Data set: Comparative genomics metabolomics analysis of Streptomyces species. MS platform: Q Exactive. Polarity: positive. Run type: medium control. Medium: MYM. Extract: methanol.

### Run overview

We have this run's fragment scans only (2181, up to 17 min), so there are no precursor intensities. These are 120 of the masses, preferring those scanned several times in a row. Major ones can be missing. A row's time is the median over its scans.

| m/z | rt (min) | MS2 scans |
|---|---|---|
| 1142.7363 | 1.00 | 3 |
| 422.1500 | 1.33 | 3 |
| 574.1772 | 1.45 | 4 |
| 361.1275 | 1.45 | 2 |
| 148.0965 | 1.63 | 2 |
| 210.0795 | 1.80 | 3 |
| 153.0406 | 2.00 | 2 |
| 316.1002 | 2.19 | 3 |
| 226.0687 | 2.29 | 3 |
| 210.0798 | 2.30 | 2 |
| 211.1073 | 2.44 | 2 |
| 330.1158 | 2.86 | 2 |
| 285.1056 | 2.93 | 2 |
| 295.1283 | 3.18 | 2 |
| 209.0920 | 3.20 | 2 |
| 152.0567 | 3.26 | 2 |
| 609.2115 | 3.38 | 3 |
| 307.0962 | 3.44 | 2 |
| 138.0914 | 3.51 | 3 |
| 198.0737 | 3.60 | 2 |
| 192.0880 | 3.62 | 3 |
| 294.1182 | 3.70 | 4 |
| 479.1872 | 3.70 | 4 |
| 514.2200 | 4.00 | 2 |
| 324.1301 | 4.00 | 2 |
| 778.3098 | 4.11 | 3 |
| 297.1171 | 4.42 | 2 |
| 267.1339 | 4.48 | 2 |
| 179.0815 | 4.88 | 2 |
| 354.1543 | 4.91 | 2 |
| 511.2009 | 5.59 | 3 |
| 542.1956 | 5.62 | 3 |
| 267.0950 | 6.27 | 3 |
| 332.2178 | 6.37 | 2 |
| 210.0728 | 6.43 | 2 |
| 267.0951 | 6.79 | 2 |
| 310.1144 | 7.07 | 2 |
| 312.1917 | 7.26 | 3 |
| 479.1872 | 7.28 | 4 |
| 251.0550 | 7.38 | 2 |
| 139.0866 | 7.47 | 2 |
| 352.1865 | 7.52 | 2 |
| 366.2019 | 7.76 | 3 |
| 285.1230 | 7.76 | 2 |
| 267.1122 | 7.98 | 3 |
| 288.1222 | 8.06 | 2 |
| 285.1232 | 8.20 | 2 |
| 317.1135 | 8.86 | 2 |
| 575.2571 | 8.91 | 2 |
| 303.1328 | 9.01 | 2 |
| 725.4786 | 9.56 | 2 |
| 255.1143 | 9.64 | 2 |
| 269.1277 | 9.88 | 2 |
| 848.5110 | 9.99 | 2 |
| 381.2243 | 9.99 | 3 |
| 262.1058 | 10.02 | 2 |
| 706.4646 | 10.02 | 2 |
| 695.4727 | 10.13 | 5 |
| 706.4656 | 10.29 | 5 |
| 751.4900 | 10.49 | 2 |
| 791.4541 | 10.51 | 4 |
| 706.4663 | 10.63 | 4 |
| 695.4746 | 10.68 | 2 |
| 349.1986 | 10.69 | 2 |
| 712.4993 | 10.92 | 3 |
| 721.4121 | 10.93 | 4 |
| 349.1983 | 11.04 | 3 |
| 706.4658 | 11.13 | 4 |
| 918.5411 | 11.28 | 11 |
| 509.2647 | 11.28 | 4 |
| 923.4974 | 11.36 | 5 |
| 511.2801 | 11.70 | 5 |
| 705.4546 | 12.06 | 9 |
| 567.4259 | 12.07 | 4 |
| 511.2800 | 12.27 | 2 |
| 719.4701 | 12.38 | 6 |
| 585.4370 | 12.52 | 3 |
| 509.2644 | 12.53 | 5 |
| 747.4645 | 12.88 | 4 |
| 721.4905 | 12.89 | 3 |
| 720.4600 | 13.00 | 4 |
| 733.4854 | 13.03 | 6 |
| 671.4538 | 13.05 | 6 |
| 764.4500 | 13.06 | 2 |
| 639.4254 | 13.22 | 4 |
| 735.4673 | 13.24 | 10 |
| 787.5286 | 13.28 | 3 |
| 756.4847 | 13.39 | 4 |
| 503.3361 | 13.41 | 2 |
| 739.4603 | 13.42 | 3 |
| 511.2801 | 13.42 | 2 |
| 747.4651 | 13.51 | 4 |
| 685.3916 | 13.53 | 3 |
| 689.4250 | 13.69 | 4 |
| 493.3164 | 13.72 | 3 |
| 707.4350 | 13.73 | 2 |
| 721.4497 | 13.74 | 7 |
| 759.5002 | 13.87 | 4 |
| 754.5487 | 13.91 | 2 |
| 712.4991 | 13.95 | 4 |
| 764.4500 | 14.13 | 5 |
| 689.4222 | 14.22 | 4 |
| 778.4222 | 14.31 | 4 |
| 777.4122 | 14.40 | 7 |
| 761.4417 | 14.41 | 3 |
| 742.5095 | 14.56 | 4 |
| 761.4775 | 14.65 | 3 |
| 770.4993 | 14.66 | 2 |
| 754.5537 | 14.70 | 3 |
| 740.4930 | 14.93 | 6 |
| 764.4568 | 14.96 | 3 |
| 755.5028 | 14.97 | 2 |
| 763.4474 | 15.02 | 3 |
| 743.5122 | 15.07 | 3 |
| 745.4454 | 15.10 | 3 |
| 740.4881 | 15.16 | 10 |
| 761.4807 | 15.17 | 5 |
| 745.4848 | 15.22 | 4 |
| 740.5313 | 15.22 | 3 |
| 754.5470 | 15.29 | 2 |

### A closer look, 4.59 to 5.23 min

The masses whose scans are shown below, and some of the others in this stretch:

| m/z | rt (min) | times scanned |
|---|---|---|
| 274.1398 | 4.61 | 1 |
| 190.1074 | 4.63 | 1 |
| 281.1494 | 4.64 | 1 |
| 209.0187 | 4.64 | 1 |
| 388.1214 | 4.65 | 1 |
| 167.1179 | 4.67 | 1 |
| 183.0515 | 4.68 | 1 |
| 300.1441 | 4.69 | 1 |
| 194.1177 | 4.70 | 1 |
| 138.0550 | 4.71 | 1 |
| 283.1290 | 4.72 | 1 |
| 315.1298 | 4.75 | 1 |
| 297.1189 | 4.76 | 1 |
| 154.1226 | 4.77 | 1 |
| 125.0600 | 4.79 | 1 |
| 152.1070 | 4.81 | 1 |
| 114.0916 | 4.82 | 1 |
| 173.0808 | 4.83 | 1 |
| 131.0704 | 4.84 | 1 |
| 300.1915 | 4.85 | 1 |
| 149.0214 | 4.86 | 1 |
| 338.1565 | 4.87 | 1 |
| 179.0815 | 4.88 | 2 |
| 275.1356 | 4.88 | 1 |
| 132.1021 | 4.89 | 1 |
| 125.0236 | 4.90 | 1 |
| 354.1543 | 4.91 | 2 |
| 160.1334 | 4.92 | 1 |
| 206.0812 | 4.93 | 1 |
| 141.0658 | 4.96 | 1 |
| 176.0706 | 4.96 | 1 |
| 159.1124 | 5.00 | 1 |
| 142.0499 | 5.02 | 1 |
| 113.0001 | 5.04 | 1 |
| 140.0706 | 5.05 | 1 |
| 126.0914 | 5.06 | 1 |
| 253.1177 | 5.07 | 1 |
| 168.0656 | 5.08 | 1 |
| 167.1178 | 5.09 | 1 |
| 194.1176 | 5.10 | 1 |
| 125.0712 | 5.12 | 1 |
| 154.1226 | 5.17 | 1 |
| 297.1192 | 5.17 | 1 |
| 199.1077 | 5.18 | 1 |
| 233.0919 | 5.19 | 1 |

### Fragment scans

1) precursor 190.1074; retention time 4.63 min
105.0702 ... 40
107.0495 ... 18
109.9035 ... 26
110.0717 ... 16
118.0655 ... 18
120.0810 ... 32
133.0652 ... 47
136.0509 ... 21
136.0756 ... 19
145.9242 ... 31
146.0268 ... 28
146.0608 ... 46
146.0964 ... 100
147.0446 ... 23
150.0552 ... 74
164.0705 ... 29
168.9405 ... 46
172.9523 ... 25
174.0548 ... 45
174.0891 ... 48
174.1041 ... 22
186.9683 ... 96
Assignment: Tentative composition C8H16NO4+. This scan alone may not settle the call. Much of the strong signal is not assigned to this ion.

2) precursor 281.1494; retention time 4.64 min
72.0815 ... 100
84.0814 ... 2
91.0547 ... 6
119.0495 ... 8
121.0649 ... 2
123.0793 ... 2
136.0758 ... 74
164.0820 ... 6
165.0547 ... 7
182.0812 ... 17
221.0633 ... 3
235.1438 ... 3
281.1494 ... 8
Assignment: Likely Val-Tyr, CC(C)C(N)C(=O)NC(Cc1ccc(O)cc1)C(=O)O or a close isomer (C14H20N2O4, [M+H]+). (p = 0.86). Likely class: Carboxylic acids and derivatives.
Annotated peaks:
281.1494 precursor
182.0812 C9H12NO3+ loss of C5H9NO
165.0547 C9H9O3+
136.0758 C8H10NO+
119.0495 C8H7O+
91.0547 C7H7+
72.0815 C4H10N+

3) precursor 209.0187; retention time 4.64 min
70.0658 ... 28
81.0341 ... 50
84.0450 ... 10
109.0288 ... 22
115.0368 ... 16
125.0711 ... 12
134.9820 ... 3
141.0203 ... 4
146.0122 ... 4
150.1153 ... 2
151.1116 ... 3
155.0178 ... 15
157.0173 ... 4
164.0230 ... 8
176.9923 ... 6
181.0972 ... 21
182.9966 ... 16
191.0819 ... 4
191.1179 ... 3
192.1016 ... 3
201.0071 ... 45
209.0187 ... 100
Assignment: Precursor loses CH4O to 176.9923. By mass alone: 109.0288 C6H5O2+, 84.0450 C4H6NO+. Often a marker: 84.0450 (glutamate or glutamine fragment); isomers are possible.

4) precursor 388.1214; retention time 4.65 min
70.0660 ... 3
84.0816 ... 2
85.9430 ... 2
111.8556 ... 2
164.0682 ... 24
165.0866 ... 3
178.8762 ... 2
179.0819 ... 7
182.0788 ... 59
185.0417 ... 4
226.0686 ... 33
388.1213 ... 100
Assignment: C14H23NNaO10+; most likely C14H23NO10 as [M+Na]+. No structure assigned. (p = 0.89).
Annotated peaks:
388.1213 precursor
226.0686 C8H13NNaO5+
185.0417 C6H10NaO5+
182.0788 C7H13NNaO3+
164.0682 C7H11NNaO2+
70.0660 C4H8N+

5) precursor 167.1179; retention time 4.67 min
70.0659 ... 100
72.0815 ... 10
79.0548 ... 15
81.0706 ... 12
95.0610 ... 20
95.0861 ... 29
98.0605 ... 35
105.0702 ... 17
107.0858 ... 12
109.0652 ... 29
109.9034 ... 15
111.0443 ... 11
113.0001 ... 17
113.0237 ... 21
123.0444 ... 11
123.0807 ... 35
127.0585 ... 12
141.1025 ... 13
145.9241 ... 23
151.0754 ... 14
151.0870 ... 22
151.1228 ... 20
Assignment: Tentative composition C9H15N2O+. (p = 0.65).
Annotated peaks:
151.0870 C8H11N2O+ loss of CH4
141.1025 C7H13N2O+ loss of C2H2
123.0807 C8H11O+ loss of CH4N2
109.0652 C7H9O+ loss of C2H6N2
107.0858 C8H11+ loss of CH4N2O
105.0702 C8H9+ loss of CH6N2O
98.0605 C5H8NO+ loss of C4H7N
95.0861 C7H11+ loss of C2H4N2O
95.0610 C5H7N2+ loss of C4H8O
81.0706 C6H9+ loss of C3H6N2O
79.0548 C6H7+ loss of C3H8N2O
72.0815 C4H10N+ loss of C5H5NO
70.0659 C4H8N+ loss of C5H7NO

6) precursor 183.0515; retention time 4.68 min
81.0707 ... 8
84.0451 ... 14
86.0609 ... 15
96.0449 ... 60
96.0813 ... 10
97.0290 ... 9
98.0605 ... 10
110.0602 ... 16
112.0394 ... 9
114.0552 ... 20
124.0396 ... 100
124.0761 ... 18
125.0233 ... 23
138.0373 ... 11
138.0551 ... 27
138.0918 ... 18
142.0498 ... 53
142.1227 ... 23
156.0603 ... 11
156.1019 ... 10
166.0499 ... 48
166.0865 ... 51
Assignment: Tentative composition C6H7N4O3+. This scan alone may not settle the call.

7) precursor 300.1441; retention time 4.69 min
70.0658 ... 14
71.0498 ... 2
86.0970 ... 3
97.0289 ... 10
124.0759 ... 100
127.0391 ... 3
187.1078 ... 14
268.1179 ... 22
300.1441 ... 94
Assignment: Tentative composition C14H22NO6+. (p = 0.51).
Annotated peaks:
300.1441 precursor
268.1179 C13H18NO5+ loss of CH4O
124.0759 C7H10NO+
97.0289 C5H5O2+
70.0658 C4H8N+

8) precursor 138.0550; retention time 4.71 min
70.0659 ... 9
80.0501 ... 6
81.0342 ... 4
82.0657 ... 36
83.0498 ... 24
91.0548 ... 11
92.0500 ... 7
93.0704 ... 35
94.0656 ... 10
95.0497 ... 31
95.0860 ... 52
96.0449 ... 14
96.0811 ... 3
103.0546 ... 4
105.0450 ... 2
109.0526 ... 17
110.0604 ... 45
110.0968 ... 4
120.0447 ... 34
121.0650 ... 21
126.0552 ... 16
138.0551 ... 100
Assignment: The ion is C7H8NO2+. (p = 0.98).
Annotated peaks:
138.0551 precursor
120.0447 C7H6NO+ loss of H2O
110.0604 C6H8NO+ loss of CO
109.0526 C6H7NO+•
96.0449 C5H6NO+ loss of C2H2O
95.0497 C6H7O+ loss of HNCO
94.0656 C6H8N+ loss of CO2
92.0500 C6H6N+ loss of CH2O2
83.0498 C5H7O+ loss of C2HNO
82.0657 C5H8N+ loss of C2O2
81.0342 C5H5O+ loss of C2H3NO
80.0501 C5H6N+ loss of C2H2O2

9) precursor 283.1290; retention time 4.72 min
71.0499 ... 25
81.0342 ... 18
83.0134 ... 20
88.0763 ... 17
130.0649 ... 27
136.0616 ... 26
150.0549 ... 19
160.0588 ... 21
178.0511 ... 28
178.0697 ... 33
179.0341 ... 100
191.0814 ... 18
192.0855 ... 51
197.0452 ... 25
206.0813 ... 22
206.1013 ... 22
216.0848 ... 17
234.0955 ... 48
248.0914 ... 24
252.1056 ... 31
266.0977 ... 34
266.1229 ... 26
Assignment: Precursor loses H2O + NH3 to 248.0914. By mass alone: 136.0616 C5H6N5+, 130.0649 C9H8N+, 88.0763 C4H10NO+, 83.0134 C4H3O2+. Often a marker: 136.0616 (protonated adenine), 130.0649 (indole methylene); isomers are possible.

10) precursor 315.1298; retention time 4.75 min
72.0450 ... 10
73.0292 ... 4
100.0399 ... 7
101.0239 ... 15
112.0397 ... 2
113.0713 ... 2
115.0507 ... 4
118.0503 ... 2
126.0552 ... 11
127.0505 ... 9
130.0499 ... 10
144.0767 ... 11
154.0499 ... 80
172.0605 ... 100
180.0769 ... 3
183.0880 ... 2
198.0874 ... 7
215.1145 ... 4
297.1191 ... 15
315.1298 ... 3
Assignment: C12H19N4O6+; most likely C12H18N4O6 as [M+H]+. No structure assigned. (p = 0.89).
Annotated peaks:
315.1298 precursor
297.1191 C12H17N4O5+ loss of H2O
198.0874 C8H12N3O3+
172.0605 C7H10NO4+
154.0499 C7H8NO3+
144.0767 C5H10N3O2+
130.0499 C5H8NO3+
127.0505 C5H7N2O2+
126.0552 C6H8NO2+
115.0507 C4H7N2O2+
101.0239 C4H5O3+
100.0399 C4H6NO2+
72.0450 C3H6NO+

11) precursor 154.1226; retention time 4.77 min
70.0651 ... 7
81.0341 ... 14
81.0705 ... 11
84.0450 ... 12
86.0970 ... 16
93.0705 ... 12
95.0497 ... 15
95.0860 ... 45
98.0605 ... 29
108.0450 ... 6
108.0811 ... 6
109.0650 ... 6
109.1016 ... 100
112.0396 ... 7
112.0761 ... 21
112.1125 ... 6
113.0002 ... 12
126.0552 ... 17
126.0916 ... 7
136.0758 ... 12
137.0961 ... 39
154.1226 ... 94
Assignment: The ion is C9H16NO+. (p = 0.99).
Annotated peaks:
154.1226 precursor
137.0961 C9H13O+ loss of NH3
126.0916 C7H12NO+ loss of C2H4
112.1125 C7H14N+ loss of C2H2O
112.0761 C6H10NO+ loss of C3H6
109.1016 C8H13+ loss of CH3NO
109.0650 C7H9O+ loss of C2H7N
108.0811 C7H10N+ loss of C2H6O
98.0605 C5H8NO+ loss of C4H8
95.0860 C7H11+ loss of C2H5NO
95.0497 C6H7O+ loss of C3H9N
93.0705 C7H9+ loss of C2H7NO
86.0970 C5H12N+ loss of C4H4O
84.0450 C4H6NO+ loss of C5H10
81.0705 C6H9+ loss of C3H7NO
81.0341 C5H5O+ loss of C4H11N
70.0651 C4H8N+ loss of C5H8O

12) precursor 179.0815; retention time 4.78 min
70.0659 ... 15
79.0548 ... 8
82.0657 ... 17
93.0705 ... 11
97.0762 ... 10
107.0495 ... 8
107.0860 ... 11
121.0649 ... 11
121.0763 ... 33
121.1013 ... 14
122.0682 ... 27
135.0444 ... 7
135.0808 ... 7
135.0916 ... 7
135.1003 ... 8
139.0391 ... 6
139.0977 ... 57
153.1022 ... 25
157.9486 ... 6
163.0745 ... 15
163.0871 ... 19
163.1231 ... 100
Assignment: The ion is C9H11N2O2+. This scan alone may not settle the call. Much of the strong signal is not assigned to this ion.

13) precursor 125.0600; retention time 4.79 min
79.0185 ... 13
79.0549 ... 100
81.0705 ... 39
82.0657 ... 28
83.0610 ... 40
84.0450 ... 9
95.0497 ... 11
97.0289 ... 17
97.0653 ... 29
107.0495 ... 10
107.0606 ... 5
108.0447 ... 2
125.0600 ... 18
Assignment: C7H9O2+; most likely C7H8O2 as [M+H]+. No structure assigned. (p = 0.74).
Annotated peaks:
125.0600 precursor
107.0495 C7H7O+ loss of H2O
97.0653 C6H9O+ loss of CO
97.0289 C5H5O2+ loss of C2H4
95.0497 C6H7O+ loss of CH2O
81.0705 C6H9+ loss of CO2
79.0549 C6H7+ loss of CH2O2
79.0185 C5H3O+ loss of C2H6O

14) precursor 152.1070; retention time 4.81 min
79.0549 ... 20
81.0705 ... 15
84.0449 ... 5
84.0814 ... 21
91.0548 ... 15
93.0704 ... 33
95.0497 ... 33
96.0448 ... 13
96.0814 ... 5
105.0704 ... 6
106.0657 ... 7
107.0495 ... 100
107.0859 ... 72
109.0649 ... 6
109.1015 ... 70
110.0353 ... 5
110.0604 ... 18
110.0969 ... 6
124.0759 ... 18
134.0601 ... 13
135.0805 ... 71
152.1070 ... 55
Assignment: The ion is C9H14NO+. (p = 1.00).
Annotated peaks:
152.1070 precursor
135.0805 C9H11O+ loss of NH3
124.0759 C7H10NO+ loss of C2H4
110.0969 C7H12N+ loss of C2H2O
110.0604 C6H8NO+ loss of C3H6
109.1015 C8H13+ loss of HNCO
109.0649 C7H9O+ loss of C2H5N
107.0859 C8H11+ loss of CH3NO
107.0495 C7H7O+ loss of C2H7N
106.0657 C7H8N+ loss of C2H6O
105.0704 C8H9+ loss of CH5NO
96.0814 C6H10N+ loss of C3H4O
96.0448 C5H6NO+ loss of C4H8
95.0497 C6H7O+ loss of C3H7N
93.0704 C7H9+ loss of C2H5NO
91.0548 C7H7+ loss of C2H7NO
84.0814 C5H10N+ loss of C4H4O
84.0449 C4H6NO+ loss of C5H8
81.0705 C6H9+ loss of C3H5NO
79.0549 C6H7+ loss of C3H7NO

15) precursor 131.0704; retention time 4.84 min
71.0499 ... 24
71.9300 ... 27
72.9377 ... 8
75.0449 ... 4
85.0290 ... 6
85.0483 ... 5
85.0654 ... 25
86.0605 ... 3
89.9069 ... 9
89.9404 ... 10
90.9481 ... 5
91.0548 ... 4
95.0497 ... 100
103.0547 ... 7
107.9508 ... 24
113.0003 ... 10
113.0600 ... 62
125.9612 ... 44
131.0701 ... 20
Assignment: C6H11O3+; most likely C6H10O3 as [M+H]+. No structure assigned. (p = 0.93).
Annotated peaks:
131.0701 precursor
113.0600 C6H9O2+ loss of H2O
95.0497 C6H7O+ loss of 2 H2O
85.0654 C5H9O+ loss of CH2O2
85.0290 C4H5O2+ loss of C2H6O
71.0499 C4H7O+ loss of C2H4O2

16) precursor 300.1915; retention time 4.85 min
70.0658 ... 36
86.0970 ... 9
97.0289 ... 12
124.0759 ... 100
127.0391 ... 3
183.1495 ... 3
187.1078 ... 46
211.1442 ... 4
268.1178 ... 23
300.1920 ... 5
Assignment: C14H26N3O4+; most likely C14H25N3O4 as [M+H]+. No structure assigned. (p = 0.98).
Annotated peaks:
300.1920 precursor
211.1442 C11H19N2O2+ loss of C3H7NO2
187.1078 C8H15N2O3+
124.0759 C7H10NO+
97.0289 C5H5O2+
86.0970 C5H12N+
70.0658 C4H8N+

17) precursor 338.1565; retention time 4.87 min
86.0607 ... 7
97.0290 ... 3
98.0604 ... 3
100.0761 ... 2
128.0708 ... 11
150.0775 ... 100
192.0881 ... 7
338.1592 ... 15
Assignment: C13H20N7O4+; most likely C13H19N7O4 as [M+H]+. No structure assigned. (p = 0.82). Likely class: Purine nucleosides.
Annotated peaks:
338.1592 precursor
192.0881 C8H10N5O+
150.0775 C6H8N5+
128.0708 C6H10NO2+
86.0607 C4H8NO+

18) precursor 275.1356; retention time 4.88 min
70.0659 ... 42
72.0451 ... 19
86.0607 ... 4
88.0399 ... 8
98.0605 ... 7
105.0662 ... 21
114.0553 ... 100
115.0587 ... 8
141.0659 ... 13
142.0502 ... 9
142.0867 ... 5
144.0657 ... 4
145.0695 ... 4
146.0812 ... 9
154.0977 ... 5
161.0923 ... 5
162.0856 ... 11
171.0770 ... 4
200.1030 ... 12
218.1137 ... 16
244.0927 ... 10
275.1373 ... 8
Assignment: C10H19N4O5+; most likely C10H18N4O5 as [M+H]+. No structure assigned. This scan alone may not settle the call. (p = 0.76).
Annotated peaks:
275.1373 precursor
244.0927 C9H14N3O5+ loss of CH5N
218.1137 C8H16N3O4+ loss of C2H3NO
200.1030 C8H14N3O3+ loss of C2H5NO2
161.0923 C6H13N2O3+
154.0977 C7H12N3O+
146.0812 C6H12NO3+
142.0867 C7H12NO2+
142.0502 C6H8NO3+
141.0659 C6H9N2O2+
114.0553 C5H8NO2+
105.0662 C3H9N2O2+
98.0605 C5H8NO+
88.0399 C3H6NO2+
86.0607 C4H8NO+
72.0451 C3H6NO+
70.0659 C4H8N+

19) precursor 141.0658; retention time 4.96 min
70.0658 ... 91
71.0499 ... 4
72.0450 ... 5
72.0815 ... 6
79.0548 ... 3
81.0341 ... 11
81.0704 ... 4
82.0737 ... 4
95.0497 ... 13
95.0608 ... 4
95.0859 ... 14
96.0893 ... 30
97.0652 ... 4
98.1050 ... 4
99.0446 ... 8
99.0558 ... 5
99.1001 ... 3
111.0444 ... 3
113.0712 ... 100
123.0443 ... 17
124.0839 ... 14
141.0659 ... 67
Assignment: The ion is C6H9N2O2+. (p = 1.00).
Annotated peaks:
141.0659 precursor
113.0712 C5H9N2O+ loss of CO
99.0558 C4H7N2O+ loss of C2H2O
99.0446 C5H7O2+ loss of CH2N2
81.0341 C5H5O+ loss of CH4N2O
72.0450 C3H6NO+ loss of C3H3NO
70.0658 C4H8N+ loss of C2HNO2

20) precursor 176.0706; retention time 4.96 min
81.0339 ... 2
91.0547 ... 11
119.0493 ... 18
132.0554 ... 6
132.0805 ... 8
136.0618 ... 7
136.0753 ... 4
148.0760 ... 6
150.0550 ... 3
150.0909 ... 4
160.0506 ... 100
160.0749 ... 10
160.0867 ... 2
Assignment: The ion is C10H10NO2+. This scan alone may not settle the call.

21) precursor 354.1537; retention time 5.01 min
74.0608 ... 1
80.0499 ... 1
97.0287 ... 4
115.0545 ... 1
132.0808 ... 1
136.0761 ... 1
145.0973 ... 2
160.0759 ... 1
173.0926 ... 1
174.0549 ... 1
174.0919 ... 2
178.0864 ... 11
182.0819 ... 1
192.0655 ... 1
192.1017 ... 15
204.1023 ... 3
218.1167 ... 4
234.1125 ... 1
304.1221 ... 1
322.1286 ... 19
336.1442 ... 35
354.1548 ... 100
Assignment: The ion is C17H24NO7+. (p = 0.99).
Annotated peaks:
354.1548 precursor
336.1442 C17H22NO6+ loss of H2O
322.1286 C16H20NO6+ loss of CH4O
204.1023 C12H14NO2+
192.1017 C11H14NO2+
178.0864 C10H12NO2+
174.0919 C11H12NO+
115.0545 C9H7+
97.0287 C5H5O2+

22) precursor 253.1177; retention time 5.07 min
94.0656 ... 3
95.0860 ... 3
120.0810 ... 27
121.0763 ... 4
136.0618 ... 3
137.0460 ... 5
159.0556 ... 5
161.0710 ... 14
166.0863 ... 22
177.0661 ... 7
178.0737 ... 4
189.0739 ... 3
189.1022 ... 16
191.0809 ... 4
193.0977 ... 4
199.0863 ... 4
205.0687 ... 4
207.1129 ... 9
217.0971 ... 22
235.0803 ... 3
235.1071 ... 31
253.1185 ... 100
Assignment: Tentative composition C12H17N2O4+. (p = 0.57).
Annotated peaks:
253.1185 precursor
217.0971 C12H13N2O2+ loss of 2 H2O
207.1129 C11H15N2O2+ loss of CH2O2
199.0863 C12H11N2O+ loss of 3 H2O
193.0977 C10H13N2O2+ loss of C2H4O2
191.0809 C10H11N2O2+ loss of C2H6O2
189.1022 C11H13N2O+ loss of CH2O2 + H2O
178.0737 C9H10N2O2+•
177.0661 C9H9N2O2+ loss of C3H8O2
166.0863 C9H12NO2+ loss of C3H5NO2
161.0710 C9H9N2O+ loss of C3H8O3
159.0556 C9H7N2O+
121.0763 C7H9N2+
120.0810 C8H10N+
95.0860 C7H11+
94.0656 C6H8N+

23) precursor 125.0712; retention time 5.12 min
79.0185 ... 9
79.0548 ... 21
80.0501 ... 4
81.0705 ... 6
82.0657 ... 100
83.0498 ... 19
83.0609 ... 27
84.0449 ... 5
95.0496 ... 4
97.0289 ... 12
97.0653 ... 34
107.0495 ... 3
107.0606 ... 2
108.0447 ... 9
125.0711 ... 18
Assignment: The ion is C6H9N2O+. (p = 0.98).
Annotated peaks:
125.0711 precursor
108.0447 C6H6NO+ loss of NH3
84.0449 C4H6NO+ loss of C2H3N
83.0609 C4H7N2+ loss of C2H2O
83.0498 C5H7O+ loss of CH2N2
82.0657 C5H8N+ loss of HNCO
80.0501 C5H6N+ loss of CH3NO
79.0185 C5H3O+ loss of CH6N2

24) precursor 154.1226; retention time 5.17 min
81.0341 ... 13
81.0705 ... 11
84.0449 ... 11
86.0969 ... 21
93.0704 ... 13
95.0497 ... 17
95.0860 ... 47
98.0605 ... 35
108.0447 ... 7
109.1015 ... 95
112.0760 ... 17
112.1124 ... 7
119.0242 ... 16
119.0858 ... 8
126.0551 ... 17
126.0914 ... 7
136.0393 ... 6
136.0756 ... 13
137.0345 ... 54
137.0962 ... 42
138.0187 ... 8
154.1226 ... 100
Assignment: The ion is C9H16NO+. (p = 0.99).
Annotated peaks:
154.1226 precursor
137.0962 C9H13O+ loss of NH3
126.0914 C7H12NO+ loss of C2H4
119.0858 C9H11+ loss of H2O + NH3
112.1124 C7H14N+ loss of C2H2O
112.0760 C6H10NO+ loss of C3H6
109.1015 C8H13+ loss of CH3NO
98.0605 C5H8NO+ loss of C4H8
95.0860 C7H11+ loss of C2H5NO
95.0497 C6H7O+ loss of C3H9N
93.0704 C7H9+ loss of C2H7NO
86.0969 C5H12N+ loss of C4H4O
84.0449 C4H6NO+ loss of C5H10
81.0705 C6H9+ loss of C3H7NO
81.0341 C5H5O+ loss of C4H11N

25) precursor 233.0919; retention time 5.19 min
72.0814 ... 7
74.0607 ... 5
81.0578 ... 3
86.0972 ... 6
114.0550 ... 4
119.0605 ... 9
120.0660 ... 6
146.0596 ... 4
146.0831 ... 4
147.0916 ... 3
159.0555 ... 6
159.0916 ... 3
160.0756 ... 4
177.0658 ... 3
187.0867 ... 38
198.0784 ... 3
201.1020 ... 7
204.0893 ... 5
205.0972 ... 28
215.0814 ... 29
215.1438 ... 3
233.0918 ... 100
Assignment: The ion is C12H13N2O3+. (p = 0.99).
Annotated peaks:
233.0918 precursor
215.0814 C12H11N2O2+ loss of H2O
205.0972 C11H13N2O2+ loss of CO
204.0893 C11H12N2O2+•
187.0867 C11H11N2O+ loss of CH2O2
177.0658 C9H9N2O2+ loss of C3H4O
160.0756 C10H10NO+ loss of C2H3NO2
159.0916 C10H11N2+ loss of C2H2O3
159.0555 C9H7N2O+ loss of C3H6O2
147.0916 C9H11N2+ loss of C3H2O3
146.0831 C9H10N2+•
146.0596 C9H8NO+ loss of C3H5NO2
119.0605 C7H7N2+
114.0550 C5H8NO2+
74.0607 C3H8NO+

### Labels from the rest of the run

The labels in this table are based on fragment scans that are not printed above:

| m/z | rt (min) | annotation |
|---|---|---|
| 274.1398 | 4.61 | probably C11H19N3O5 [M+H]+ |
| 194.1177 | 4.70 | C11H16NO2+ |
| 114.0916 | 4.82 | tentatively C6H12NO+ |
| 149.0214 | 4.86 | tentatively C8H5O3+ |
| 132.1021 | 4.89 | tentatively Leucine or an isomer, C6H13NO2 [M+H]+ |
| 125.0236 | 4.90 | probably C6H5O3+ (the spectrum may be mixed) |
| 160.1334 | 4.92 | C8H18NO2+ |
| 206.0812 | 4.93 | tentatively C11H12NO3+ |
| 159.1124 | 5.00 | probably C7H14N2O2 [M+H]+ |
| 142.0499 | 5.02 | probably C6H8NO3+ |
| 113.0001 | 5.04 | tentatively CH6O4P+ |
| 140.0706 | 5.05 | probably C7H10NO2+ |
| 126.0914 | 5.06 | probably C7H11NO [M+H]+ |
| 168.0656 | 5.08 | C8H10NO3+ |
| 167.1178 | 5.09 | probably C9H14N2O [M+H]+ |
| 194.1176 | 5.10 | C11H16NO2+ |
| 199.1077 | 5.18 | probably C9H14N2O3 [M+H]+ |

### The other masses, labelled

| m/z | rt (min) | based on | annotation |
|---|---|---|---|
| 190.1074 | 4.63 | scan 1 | tentatively C8H16NO4+ (the spectrum may be mixed) |
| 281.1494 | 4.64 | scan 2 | likely Val-Tyr or an isomer, C14H20N2O4 [M+H]+ |
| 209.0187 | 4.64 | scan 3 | unknown |
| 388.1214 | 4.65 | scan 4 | probably C14H23NO10 [M+Na]+ |
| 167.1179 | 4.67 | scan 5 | tentatively C9H15N2O+ |
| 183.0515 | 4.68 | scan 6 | tentatively C6H7N4O3+ |
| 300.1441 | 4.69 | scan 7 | tentatively C14H22NO6+ |
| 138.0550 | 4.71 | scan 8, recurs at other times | C7H8NO2+ (perhaps background, or a peak's tail) |
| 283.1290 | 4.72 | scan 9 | unknown |
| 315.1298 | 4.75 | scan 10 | probably C12H18N4O6 [M+H]+ |
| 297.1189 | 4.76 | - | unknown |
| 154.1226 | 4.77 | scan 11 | C9H16NO+ |
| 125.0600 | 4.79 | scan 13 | probably C7H8O2 [M+H]+ |
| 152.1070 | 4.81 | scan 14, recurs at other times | C9H14NO+ (perhaps background, or a peak's tail) |
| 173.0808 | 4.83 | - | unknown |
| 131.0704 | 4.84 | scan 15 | probably C6H10O3 [M+H]+ |
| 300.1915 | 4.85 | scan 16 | probably C14H25N3O4 [M+H]+ |
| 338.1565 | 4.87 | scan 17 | probably C13H19N7O4 [M+H]+ |
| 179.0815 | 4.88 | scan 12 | probably C9H11N2O2+ (the spectrum may be mixed) |
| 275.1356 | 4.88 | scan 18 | probably C10H18N4O5 [M+H]+ |
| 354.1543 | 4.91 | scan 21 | C17H24NO7+ |
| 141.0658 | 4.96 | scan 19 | C6H9N2O2+ |
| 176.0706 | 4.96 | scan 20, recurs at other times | probably C10H10NO2+ (perhaps background, or a peak's tail) |
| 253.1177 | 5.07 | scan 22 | tentatively C12H17N2O4+ |
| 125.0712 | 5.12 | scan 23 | C6H9N2O+ |
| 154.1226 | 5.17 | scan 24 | C9H16NO+ |
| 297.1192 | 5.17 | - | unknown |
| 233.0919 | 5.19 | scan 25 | C12H13N2O3+ |